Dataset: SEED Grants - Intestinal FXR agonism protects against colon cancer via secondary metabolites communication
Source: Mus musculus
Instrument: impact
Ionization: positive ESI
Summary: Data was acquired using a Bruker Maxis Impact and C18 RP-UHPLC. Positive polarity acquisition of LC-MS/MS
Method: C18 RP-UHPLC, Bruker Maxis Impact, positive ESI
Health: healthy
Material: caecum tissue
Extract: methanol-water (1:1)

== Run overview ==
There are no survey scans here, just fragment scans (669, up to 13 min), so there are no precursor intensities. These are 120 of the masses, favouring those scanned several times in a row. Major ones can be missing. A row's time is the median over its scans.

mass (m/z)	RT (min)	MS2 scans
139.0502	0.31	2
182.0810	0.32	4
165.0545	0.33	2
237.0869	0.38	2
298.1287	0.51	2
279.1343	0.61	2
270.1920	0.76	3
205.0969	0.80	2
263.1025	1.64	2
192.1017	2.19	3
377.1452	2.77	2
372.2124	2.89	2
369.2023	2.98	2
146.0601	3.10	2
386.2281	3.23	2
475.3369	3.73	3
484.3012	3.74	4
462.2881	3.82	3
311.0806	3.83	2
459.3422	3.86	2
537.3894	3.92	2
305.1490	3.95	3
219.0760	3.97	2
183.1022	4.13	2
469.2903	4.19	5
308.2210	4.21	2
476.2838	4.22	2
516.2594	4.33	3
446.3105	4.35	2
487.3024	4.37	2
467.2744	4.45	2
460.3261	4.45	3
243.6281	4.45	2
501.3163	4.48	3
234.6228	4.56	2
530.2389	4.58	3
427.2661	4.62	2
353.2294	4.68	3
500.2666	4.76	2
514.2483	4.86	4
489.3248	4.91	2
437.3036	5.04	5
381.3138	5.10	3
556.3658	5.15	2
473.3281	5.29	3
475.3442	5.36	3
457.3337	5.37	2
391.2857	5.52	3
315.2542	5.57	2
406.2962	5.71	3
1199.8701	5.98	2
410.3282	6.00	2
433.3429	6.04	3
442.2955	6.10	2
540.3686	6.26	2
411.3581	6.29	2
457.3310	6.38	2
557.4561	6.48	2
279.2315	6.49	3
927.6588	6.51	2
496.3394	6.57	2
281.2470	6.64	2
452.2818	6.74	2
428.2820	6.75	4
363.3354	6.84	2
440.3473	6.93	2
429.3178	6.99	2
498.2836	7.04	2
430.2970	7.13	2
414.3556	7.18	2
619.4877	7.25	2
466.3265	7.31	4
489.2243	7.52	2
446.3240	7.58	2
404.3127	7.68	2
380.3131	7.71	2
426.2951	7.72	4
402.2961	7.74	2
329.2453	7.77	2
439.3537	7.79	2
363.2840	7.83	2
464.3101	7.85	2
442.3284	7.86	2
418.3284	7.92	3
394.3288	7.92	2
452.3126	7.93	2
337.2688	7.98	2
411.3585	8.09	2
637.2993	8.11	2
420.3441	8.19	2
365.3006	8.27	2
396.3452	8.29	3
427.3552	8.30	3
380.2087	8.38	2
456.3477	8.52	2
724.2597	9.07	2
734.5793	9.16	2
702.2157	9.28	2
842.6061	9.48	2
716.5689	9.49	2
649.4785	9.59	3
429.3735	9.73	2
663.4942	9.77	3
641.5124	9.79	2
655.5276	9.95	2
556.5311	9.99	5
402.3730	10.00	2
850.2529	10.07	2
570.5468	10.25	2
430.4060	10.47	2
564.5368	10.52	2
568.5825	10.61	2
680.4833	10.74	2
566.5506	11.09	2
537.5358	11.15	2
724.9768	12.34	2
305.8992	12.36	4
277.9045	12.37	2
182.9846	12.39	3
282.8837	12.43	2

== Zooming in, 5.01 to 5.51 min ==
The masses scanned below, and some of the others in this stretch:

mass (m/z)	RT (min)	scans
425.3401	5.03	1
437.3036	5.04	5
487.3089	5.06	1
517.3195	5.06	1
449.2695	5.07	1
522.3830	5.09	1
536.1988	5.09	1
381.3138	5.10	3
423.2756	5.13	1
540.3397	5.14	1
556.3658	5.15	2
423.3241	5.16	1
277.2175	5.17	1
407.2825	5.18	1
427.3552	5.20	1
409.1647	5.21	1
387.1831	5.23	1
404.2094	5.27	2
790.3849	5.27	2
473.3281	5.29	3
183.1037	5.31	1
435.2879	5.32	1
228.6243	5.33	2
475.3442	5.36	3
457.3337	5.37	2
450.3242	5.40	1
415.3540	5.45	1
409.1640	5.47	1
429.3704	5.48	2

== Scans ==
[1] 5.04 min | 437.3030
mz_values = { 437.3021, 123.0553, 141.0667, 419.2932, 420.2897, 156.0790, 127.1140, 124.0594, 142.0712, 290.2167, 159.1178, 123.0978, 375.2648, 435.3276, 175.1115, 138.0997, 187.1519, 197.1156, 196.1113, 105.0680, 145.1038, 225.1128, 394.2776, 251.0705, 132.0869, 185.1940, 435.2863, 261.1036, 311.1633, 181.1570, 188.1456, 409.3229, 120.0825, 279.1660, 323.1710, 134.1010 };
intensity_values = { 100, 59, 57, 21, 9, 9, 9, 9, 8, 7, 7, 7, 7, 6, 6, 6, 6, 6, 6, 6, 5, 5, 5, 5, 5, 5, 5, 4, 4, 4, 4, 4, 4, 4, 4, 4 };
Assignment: Best ion formula, uncertain: C24H41N2O5+. This scan alone may not settle the call. Confidence 0.60.
Assigned peaks: 437.3021 C24H41N2O5+ precursor; 419.2932 C24H39N2O4+ loss of H2O; 375.2648 C22H35N2O3+ loss of C2H6O2; 311.1633 C15H23N2O5+; 225.1128 C12H17O4+; 197.1156 C11H17O3+; 196.1113 C14H14N+; 181.1570 C12H21O+; 175.1115 C12H15O+; 159.1178 C12H15+; 156.0790 C11H10N+; 141.0667 C6H9N2O2+; 123.0553 C6H7N2O+; 120.0825 C8H10N+; 105.0680 C8H9+

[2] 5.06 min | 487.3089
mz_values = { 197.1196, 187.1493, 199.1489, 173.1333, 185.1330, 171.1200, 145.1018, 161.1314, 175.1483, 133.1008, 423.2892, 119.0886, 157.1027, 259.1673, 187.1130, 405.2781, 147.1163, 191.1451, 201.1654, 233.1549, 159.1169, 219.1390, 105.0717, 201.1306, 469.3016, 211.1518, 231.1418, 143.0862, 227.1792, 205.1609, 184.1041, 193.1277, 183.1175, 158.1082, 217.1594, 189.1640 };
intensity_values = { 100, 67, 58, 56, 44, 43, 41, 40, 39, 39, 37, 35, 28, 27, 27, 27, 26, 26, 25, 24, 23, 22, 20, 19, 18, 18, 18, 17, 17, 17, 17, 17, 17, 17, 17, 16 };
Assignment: The ion is C29H43O6+. Confidence 1.00.
Assigned peaks: 423.2892 C28H39O3+ loss of CH2O2 + H2O; 405.2781 C28H37O2+; 259.1673 C17H23O2+; 233.1549 C15H21O2+; 227.1792 C17H23+; 219.1390 C14H19O2+; 217.1594 C15H21O+; 205.1609 C14H21O+; 201.1654 C15H21+; 199.1489 C15H19+; 191.1451 C13H19O+; 189.1640 C14H21+; 187.1493 C14H19+; 187.1130 C13H15O+; 185.1330 C14H17+; 183.1175 C14H15+; 175.1483 C13H19+; 173.1333 C13H17+; 161.1314 C12H17+; 159.1169 C12H15+; 157.1027 C12H13+; 147.1163 C11H15+; 145.1018 C11H13+; 143.0862 C11H11+; 133.1008 C10H13+; 105.0717 C8H9+

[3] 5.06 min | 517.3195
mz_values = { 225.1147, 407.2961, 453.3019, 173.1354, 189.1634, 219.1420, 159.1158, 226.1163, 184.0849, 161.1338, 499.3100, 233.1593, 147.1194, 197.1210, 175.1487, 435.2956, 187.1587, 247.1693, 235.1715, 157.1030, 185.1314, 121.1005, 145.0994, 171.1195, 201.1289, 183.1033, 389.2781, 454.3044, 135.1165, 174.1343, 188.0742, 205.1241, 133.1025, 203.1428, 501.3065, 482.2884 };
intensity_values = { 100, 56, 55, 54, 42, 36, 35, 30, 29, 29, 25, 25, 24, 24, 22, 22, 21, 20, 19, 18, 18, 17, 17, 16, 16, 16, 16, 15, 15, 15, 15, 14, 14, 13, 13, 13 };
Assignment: Likely formula C30H44O7 ([M+H]+, ion C30H45O7+). This scan alone may not settle the call. Confidence 0.73.
Assigned peaks: 499.3100 C30H43O6+ loss of H2O; 453.3019 C29H41O4+ loss of CH2O2 + H2O; 247.1693 C16H23O2+; 235.1715 C15H23O2+; 225.1147 C12H17O4+; 205.1241 C13H17O2+; 203.1428 C14H19O+; 201.1289 C14H17O+; 189.1634 C14H21+; 185.1314 C14H17+; 183.1033 C10H15O3+; 175.1487 C13H19+; 161.1338 C12H17+; 159.1158 C12H15+; 157.1030 C12H13+; 145.0994 C11H13+; 135.1165 C10H15+; 133.1025 C10H13+; 121.1005 C9H13+

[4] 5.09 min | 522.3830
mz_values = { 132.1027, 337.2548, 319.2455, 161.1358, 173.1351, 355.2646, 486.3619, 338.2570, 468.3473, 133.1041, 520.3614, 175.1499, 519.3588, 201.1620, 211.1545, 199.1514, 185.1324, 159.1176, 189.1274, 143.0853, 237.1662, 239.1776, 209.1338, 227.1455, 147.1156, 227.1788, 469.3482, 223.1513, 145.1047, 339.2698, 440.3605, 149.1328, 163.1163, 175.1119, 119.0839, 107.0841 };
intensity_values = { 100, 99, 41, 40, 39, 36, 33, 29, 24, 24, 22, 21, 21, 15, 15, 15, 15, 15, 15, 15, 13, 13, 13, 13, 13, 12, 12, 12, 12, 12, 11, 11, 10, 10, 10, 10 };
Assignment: Likely formula C30H51NO6 ([M+H]+, ion C30H52NO6+). Confidence 0.94.
Possible structures for C30H51NO6 [M+H]+ (probability): CC(C)CC(NC(=O)CCC(C)C1CCC2C3C(O)C(O)C4CC(O)CCC4(C)C3CCC12C)C(=O)O (in silico), p=0.21; something else, p=0.79
Assigned peaks: 486.3619 C30H48NO4+ loss of 2 H2O; 469.3482 C27H49O6+ loss of C3H3N; 468.3473 C30H46NO3+ loss of 3 H2O; 337.2548 C17H37O6+; 319.2455 C17H35O5+; 239.1776 C18H23+; 237.1662 C18H21+; 227.1788 C17H23+; 227.1455 C16H19O+; 223.1513 C10H23O5+; 209.1338 C16H17+; 201.1620 C15H21+; 189.1274 C13H17O+; 185.1324 C14H17+; 175.1499 C13H19+; 175.1119 C12H15O+; 159.1176 C12H15+; 149.1328 C11H17+; 147.1156 C11H15+; 143.0853 C11H11+; 132.1027 C6H14NO2+; 119.0839 C9H11+; 107.0841 C8H11+

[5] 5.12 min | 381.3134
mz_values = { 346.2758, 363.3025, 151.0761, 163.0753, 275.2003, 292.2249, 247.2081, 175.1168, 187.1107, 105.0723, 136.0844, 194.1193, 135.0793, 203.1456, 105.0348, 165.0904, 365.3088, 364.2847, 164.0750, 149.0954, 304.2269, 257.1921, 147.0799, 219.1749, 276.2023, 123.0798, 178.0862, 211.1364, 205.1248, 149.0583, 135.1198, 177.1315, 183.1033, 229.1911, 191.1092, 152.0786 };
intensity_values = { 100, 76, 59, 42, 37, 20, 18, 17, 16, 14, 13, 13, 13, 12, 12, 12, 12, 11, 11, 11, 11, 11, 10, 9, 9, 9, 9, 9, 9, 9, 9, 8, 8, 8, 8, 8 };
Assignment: Best ion formula, uncertain: C22H41N2O3+. Confidence 0.55.
Assigned peaks: 364.2847 C22H38NO3+ loss of NH3; 363.3025 C22H39N2O2+ loss of H2O; 346.2758 C22H36NO2+ loss of H2O + NH3; 304.2269 C19H30NO2+; 292.2249 C18H30NO2+ loss of C4H11NO; 247.2081 C17H27O+; 229.1911 C12H25N2O2+; 219.1749 C15H23O+; 194.1193 C11H16NO2+; 187.1107 C13H15O+; 183.1033 C10H15O3+; 178.0862 C10H12NO2+; 165.0904 C10H13O2+; 163.0753 C10H11O2+; 151.0761 C9H11O2+; 149.0954 C10H13O+; 149.0583 C9H9O2+; 147.0799 C10H11O+; 135.0793 C9H11O+; 123.0798 C8H11O+; 105.0348 C7H5O+

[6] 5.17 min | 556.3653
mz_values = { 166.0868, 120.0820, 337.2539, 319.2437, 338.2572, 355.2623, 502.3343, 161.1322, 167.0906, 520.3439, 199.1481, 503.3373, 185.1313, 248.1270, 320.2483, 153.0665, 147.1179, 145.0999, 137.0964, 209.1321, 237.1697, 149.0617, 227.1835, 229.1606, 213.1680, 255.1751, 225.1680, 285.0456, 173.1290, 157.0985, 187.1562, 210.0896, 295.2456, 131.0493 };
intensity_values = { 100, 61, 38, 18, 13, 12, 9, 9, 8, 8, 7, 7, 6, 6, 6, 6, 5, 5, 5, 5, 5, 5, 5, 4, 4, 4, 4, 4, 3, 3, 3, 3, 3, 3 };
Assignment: Likely Phe-CA, CC(CCC(=O)NC(Cc1ccccc1)C(=O)O)C1CCC2C3C(O)CC4CC(O)CCC4(C)C3CC(O)C12C (C33H49NO6, [M+H]+). Confidence 0.78.
Possible structures for C33H49NO6 [M+H]+ (probability): Phe-CA, CC(CCC(=O)NC(Cc1ccccc1)C(=O)O)C1CCC2C3C(O)CC4CC(O)CCC4(C)C3CC(O)C12C, p=0.78; something else, p=0.22
Assigned peaks: 520.3439 C33H46NO4+ loss of 2 H2O; 503.3373 C30H47O6+ loss of C3H3N; 502.3343 C33H44NO3+ loss of 3 H2O; 355.2623 C24H35O2+; 337.2539 C24H33O+; 319.2437 C24H31+; 255.1751 C18H23O+; 248.1270 C14H18NO3+ (*C(C)CCC(=O)NC(Cc1ccccc1)C(=O)O); 237.1697 C11H25O5+; 229.1606 C16H21O+; 209.1321 C16H17+; 199.1481 C15H19+; 185.1313 C14H17+; 166.0868 C9H12NO2+ (*NC(Cc1ccccc1)C(=O)O); 161.1322 C12H17+; 147.1179 C11H15+; 145.0999 C11H13+; 137.0964 C9H13O+; 120.0820 C8H10N+ phenylalanine immonium

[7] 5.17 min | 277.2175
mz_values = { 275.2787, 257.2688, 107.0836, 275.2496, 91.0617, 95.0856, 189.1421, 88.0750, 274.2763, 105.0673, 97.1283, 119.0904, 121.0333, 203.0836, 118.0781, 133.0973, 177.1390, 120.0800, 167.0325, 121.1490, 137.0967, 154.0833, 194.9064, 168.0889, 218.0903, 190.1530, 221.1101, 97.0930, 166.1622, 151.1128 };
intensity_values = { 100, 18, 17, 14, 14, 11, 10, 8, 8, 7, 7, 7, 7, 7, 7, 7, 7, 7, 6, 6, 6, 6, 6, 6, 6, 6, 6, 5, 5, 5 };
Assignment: The ion is C18H29O2+. This scan alone may not settle the call. Some main peaks are unassigned, so the spectrum may be mixed.

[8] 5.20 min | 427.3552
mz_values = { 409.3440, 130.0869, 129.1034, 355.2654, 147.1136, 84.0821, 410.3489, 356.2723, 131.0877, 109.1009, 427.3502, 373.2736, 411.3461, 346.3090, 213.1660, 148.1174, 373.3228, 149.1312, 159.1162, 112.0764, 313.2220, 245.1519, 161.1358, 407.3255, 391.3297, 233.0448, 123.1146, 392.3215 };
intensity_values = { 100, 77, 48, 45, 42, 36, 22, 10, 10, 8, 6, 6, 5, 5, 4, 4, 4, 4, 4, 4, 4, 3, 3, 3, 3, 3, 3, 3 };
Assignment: Best ion formula, uncertain: C24H47N2O4+. Confidence 0.57.
Assigned peaks: 427.3502 C24H47N2O4+ precursor; 409.3440 C24H45N2O3+ loss of H2O; 373.3228 C24H41N2O+ loss of 3 H2O; 346.3090 C23H40NO+; 213.1660 C16H21+; 149.1312 C11H17+; 147.1136 C6H15N2O2+; 130.0869 C6H12NO2+; 129.1034 C6H13N2O+; 109.1009 C8H13+; 84.0821 C5H10N+

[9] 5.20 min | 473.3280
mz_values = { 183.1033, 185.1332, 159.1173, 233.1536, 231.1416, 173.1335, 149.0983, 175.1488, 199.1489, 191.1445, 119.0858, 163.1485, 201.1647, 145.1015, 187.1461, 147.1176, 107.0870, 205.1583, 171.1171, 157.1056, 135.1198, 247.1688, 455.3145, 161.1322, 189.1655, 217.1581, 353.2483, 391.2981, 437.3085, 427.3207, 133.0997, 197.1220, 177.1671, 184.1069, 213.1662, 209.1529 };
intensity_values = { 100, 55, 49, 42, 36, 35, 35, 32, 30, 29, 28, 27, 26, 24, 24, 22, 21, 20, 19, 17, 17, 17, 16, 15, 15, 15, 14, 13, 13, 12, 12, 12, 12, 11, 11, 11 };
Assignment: Likely formula C29H44O5 ([M+H]+, ion C29H45O5+). Confidence 0.88.
Assigned peaks: 455.3145 C29H43O4+ loss of H2O; 437.3085 C29H41O3+ loss of 2 H2O; 427.3207 C28H43O3+ loss of CH2O2; 391.2981 C28H39O+; 353.2483 C24H33O2+; 247.1688 C16H23O2+; 233.1536 C15H21O2+; 217.1581 C15H21O+; 213.1662 C16H21+; 209.1529 C13H21O2+; 205.1583 C14H21O+; 201.1647 C15H21+; 199.1489 C15H19+; 191.1445 C13H19O+; 189.1655 C14H21+; 187.1461 C14H19+; 185.1332 C14H17+; 183.1033 C10H15O3+; 175.1488 C13H19+; 173.1335 C13H17+; 171.1171 C13H15+; 163.1485 C12H19+; 161.1322 C12H17+; 159.1173 C12H15+; 147.1176 C11H15+; 145.1015 C11H13+; 133.0997 C10H13+; 119.0858 C9H11+; 107.0870 C8H11+

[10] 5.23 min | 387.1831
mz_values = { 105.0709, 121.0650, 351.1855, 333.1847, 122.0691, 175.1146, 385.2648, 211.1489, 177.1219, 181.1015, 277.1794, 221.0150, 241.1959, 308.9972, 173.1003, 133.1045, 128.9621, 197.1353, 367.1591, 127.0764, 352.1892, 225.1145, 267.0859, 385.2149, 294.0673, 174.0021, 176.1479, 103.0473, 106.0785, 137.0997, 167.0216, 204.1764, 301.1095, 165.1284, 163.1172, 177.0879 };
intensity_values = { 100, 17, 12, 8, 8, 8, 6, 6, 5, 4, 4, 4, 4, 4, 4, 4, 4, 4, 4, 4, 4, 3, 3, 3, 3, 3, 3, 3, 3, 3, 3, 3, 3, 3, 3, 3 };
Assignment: Best ion formula, uncertain: C22H27O6+. Confidence 0.60.
Possible structures for C22H26O6 [M+H]+ (probability): Cc1ccc(C2OC3COC(c4ccc(C)cc4)OC3C(C(O)CO)O2)cc1, p=0.40; Cc1ccc(C2OC3COC(c4ccccc4C)OC3C(C(O)CO)O2)cc1, p=0.04; Cc1cccc(C2OC3COC(c4cccc(C)c4)OC3C(C(O)CO)O2)c1, p=0.03; something else, p=0.53
Assigned peaks: 241.1959 C18H25+; 211.1489 C16H19+; 181.1015 C14H13+; 121.0650 C8H9O+; 105.0709 C8H9+

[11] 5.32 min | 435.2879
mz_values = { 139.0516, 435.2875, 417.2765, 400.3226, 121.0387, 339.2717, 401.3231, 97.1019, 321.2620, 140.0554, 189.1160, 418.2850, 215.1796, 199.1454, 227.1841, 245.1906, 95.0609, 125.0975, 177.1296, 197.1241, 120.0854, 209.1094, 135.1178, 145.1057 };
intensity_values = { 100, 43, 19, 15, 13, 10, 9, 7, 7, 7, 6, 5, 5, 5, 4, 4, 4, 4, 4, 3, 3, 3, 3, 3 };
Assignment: Best ion formula, uncertain: C24H39N2O5+. This scan alone may not settle the call. Confidence 0.76.
Assigned peaks: 435.2875 C24H39N2O5+ precursor; 417.2765 C24H37N2O4+ loss of H2O; 245.1906 C17H25O+; 215.1796 C16H23+; 199.1454 C10H19N2O2+; 139.0516 C6H7N2O2+; 121.0387 C6H5N2O+; 97.1019 C7H13+

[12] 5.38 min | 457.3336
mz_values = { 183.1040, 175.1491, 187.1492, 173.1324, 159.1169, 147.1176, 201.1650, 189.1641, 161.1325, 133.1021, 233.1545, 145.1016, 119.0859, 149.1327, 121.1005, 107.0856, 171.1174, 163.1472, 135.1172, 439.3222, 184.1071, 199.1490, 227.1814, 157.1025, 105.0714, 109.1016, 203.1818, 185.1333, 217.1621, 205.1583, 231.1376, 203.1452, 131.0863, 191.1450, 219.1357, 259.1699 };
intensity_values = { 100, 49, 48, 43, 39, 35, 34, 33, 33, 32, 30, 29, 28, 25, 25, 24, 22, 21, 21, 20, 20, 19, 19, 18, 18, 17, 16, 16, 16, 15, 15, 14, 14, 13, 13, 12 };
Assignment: The ion is C29H45O4+. Confidence 0.93.
Possible structures for C29H44O4 [M+H]+ (probability): 30-Norhederagenin, C=C1CCC2(C(=O)O)CCC3(C)C(=CCC4C5(C)CCC(O)C(C)(CO)C5CCC43C)C2C1, p=0.18; something else, p=0.82
Assigned peaks: 439.3222 C29H43O3+ loss of H2O; 259.1699 C17H23O2+; 233.1545 C15H21O2+; 231.1376 C15H19O2+; 227.1814 C17H23+; 219.1357 C14H19O2+; 205.1583 C14H21O+; 203.1452 C14H19O+; 201.1650 C15H21+; 199.1490 C15H19+; 191.1450 C13H19O+; 189.1641 C14H21+; 187.1492 C14H19+; 185.1333 C14H17+; 175.1491 C13H19+; 173.1324 C13H17+; 171.1174 C13H15+; 163.1472 C12H19+; 161.1325 C12H17+; 159.1169 C12H15+; 157.1025 C12H13+; 149.1327 C11H17+; 147.1176 C11H15+; 145.1016 C11H13+; 135.1172 C10H15+; 133.1021 C10H13+; 131.0863 C10H11+; 121.1005 C9H13+; 119.0859 C9H11+; 109.1016 C8H13+; 107.0856 C8H11+; 105.0714 C8H9+

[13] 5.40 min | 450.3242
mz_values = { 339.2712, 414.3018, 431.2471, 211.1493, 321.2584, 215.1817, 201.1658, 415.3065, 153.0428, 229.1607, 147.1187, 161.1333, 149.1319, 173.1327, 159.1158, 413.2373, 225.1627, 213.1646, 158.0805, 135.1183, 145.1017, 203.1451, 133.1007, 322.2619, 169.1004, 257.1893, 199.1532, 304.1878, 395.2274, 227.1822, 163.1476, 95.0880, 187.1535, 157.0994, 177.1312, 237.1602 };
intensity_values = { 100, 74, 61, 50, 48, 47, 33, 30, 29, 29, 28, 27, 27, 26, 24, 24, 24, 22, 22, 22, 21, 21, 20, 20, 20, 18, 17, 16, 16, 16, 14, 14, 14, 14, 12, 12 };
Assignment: [M+H]+ of C26H43NO5: glycodeoxycholic acid, CC(CCC(=O)NCC(=O)O)C1CCC2C3CCC4CC(O)CCC4(C)C3CC(O)C12C, or an isomer much like it. Confidence 0.98. Likely class: Steroids and steroid derivatives.
Possible structures for C26H43NO5 [M+H]+ (probability): glycodeoxycholic acid, CC(CCC(=O)NCC(=O)O)C1CCC2C3CCC4CC(O)CCC4(C)C3CC(O)C12C, p=0.48; CC(CCC(=O)NCC(=O)O)C1CCC2C3C(O)CC4CCCCC4(C)C3CC(O)C12C (in silico), p=0.06; something else, p=0.46
Assigned peaks: 414.3018 C26H40NO3+ loss of 2 H2O; 339.2712 C24H35O+; 321.2584 C24H33+; 304.1878 C18H26NO3+; 257.1893 C18H25O+; 229.1607 C16H21O+; 225.1627 C17H21+; 215.1817 C16H23+; 213.1646 C16H21+; 211.1493 C16H19+; 203.1451 C14H19O+; 201.1658 C15H21+; 173.1327 C13H17+; 169.1004 C13H13+; 163.1476 C12H19+; 161.1333 C12H17+; 159.1158 C12H15+; 158.0805 C7H12NO3+; 157.0994 C12H13+; 149.1319 C11H17+; 147.1187 C11H15+; 145.1017 C11H13+; 135.1183 C10H15+; 133.1007 C10H13+

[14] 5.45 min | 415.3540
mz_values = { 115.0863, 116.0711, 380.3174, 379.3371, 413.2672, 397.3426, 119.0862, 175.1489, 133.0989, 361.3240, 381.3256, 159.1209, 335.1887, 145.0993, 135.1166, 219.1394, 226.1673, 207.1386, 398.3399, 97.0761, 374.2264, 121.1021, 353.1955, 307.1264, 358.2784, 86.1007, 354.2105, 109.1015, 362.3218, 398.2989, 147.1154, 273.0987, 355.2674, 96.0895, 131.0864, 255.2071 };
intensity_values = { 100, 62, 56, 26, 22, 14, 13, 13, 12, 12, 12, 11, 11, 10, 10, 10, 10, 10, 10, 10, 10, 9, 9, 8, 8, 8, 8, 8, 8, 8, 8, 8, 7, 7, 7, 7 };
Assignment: Likely formula C23H46N2O4 ([M+H]+, ion C23H47N2O4+). Confidence 0.98. Likely class: Carboxylic acids and derivatives.
Possible structures for C23H46N2O4 [M+H]+ (probability): 3-hydroxyoctadecanoyl ornithine, CCCCCCCCCCCCCCCC(O)CC(=O)NC(CCCN)C(=O)O, p=0.22; CCCCCCC(O)CCCCCCCCCCC(=O)NC(CCCN)C(=O)O (in silico), p=0.14; something else, p=0.64
Assigned peaks: 397.3426 C23H45N2O3+ loss of H2O; 380.3174 C23H42NO3+ loss of H2O + NH3; 361.3240 C23H41N2O+ loss of 3 H2O; 255.2071 C14H27N2O2+; 219.1394 C14H19O2+; 207.1386 C13H19O2+; 175.1489 C13H19+; 147.1154 C11H15+; 145.0993 C11H13+; 135.1166 C10H15+; 133.0989 C5H13N2O2+; 131.0864 C10H11+; 121.1021 C9H13+; 119.0862 C9H11+; 116.0711 C5H10NO2+; 115.0863 C5H11N2O+; 109.1015 C8H13+; 97.0761 C5H9N2+

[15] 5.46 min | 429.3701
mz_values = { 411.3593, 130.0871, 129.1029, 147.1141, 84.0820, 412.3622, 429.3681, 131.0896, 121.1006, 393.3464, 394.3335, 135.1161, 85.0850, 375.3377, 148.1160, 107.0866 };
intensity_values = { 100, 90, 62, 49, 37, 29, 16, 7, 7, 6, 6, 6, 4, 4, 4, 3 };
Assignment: Likely formula C24H48N2O4 ([M+H]+, ion C24H49N2O4+). Confidence 0.99. Likely class: Carboxylic acids and derivatives.
Possible structures for C24H48N2O4 [M+H]+ (probability): 6-amino-2-(12-hydroxyoctadecanoylamino)hexanoic acid, CCCCCCC(O)CCCCCCCCCCC(=O)NC(CCCCN)C(=O)O, p=0.18; CCCCCCCCCCCCCCCC(O)CC(=O)NC(CCCCN)C(=O)O (in silico), p=0.16; something else, p=0.66
Assigned peaks: 429.3681 C24H49N2O4+ precursor; 411.3593 C24H47N2O3+ loss of H2O; 394.3335 C24H44NO3+ loss of H2O + NH3; 393.3464 C24H45N2O2+ loss of 2 H2O; 147.1141 C6H15N2O2+; 135.1161 C10H15+; 130.0871 C6H12NO2+; 129.1029 C6H13N2O+; 121.1006 C9H13+; 84.0820 C5H10N+

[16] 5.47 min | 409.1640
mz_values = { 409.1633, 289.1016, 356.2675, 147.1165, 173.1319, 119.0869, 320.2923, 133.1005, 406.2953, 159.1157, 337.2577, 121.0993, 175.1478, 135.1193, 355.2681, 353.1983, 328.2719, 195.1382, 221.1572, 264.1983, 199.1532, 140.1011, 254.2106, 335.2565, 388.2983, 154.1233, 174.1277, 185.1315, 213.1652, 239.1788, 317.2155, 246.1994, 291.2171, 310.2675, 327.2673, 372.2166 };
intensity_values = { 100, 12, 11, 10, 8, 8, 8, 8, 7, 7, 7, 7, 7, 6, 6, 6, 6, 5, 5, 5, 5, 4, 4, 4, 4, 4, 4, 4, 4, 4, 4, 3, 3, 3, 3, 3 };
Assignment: Best ion formula, uncertain: C22H26NaO6+. This scan alone may not settle the call.

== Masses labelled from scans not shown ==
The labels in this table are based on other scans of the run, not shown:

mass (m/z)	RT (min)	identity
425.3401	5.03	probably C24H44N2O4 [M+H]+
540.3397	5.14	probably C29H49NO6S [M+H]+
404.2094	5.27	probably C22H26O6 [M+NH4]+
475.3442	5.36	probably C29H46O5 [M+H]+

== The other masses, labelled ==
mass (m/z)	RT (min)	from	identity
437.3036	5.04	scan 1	tentatively C24H41N2O5+
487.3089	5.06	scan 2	C29H43O6+
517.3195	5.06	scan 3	probably C30H44O7 [M+H]+
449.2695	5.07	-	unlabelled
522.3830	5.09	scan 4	probably C30H51NO6 [M+H]+
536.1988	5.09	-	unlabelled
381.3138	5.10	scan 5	tentatively C22H41N2O3+
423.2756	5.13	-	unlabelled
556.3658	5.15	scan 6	likely Phe-CA, C33H49NO6 [M+H]+
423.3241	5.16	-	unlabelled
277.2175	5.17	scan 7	probably C18H29O2+ (the spectrum may be mixed)
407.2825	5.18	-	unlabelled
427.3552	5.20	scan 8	tentatively C24H47N2O4+
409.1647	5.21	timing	probably [M+Na]+ of the molecule that gives 404.2094 (C22H26O6)
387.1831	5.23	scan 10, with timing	probably [M+H]+ of the molecule that gives 404.2094 (C22H26O6)
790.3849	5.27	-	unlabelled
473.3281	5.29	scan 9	probably C29H44O5 [M+H]+
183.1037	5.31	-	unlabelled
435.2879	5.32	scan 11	tentatively C24H39N2O5+
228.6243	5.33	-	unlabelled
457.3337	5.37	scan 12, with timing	probably [M+H-H2O]+ of the molecule that gives 475.3442 (C29H46O5)
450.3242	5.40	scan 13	glycodeoxycholic acid or an isomer, C26H43NO5 [M+H]+
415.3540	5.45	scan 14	probably C23H46N2O4 [M+H]+
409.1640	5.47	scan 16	tentatively C22H26NaO6+
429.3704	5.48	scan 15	probably C24H48N2O4 [M+H]+

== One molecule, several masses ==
- At 5.27 min, 3 masses probably come from one molecule, C22H26O6: 404.2094 [M+NH4]+, 387.1831 [M+H]+ and 409.1647 [M+Na]+.
- At 5.36 min, 2 masses probably come from one molecule, C29H46O5: 475.3442 [M+H]+ and 457.3337 [M+H-H2O]+.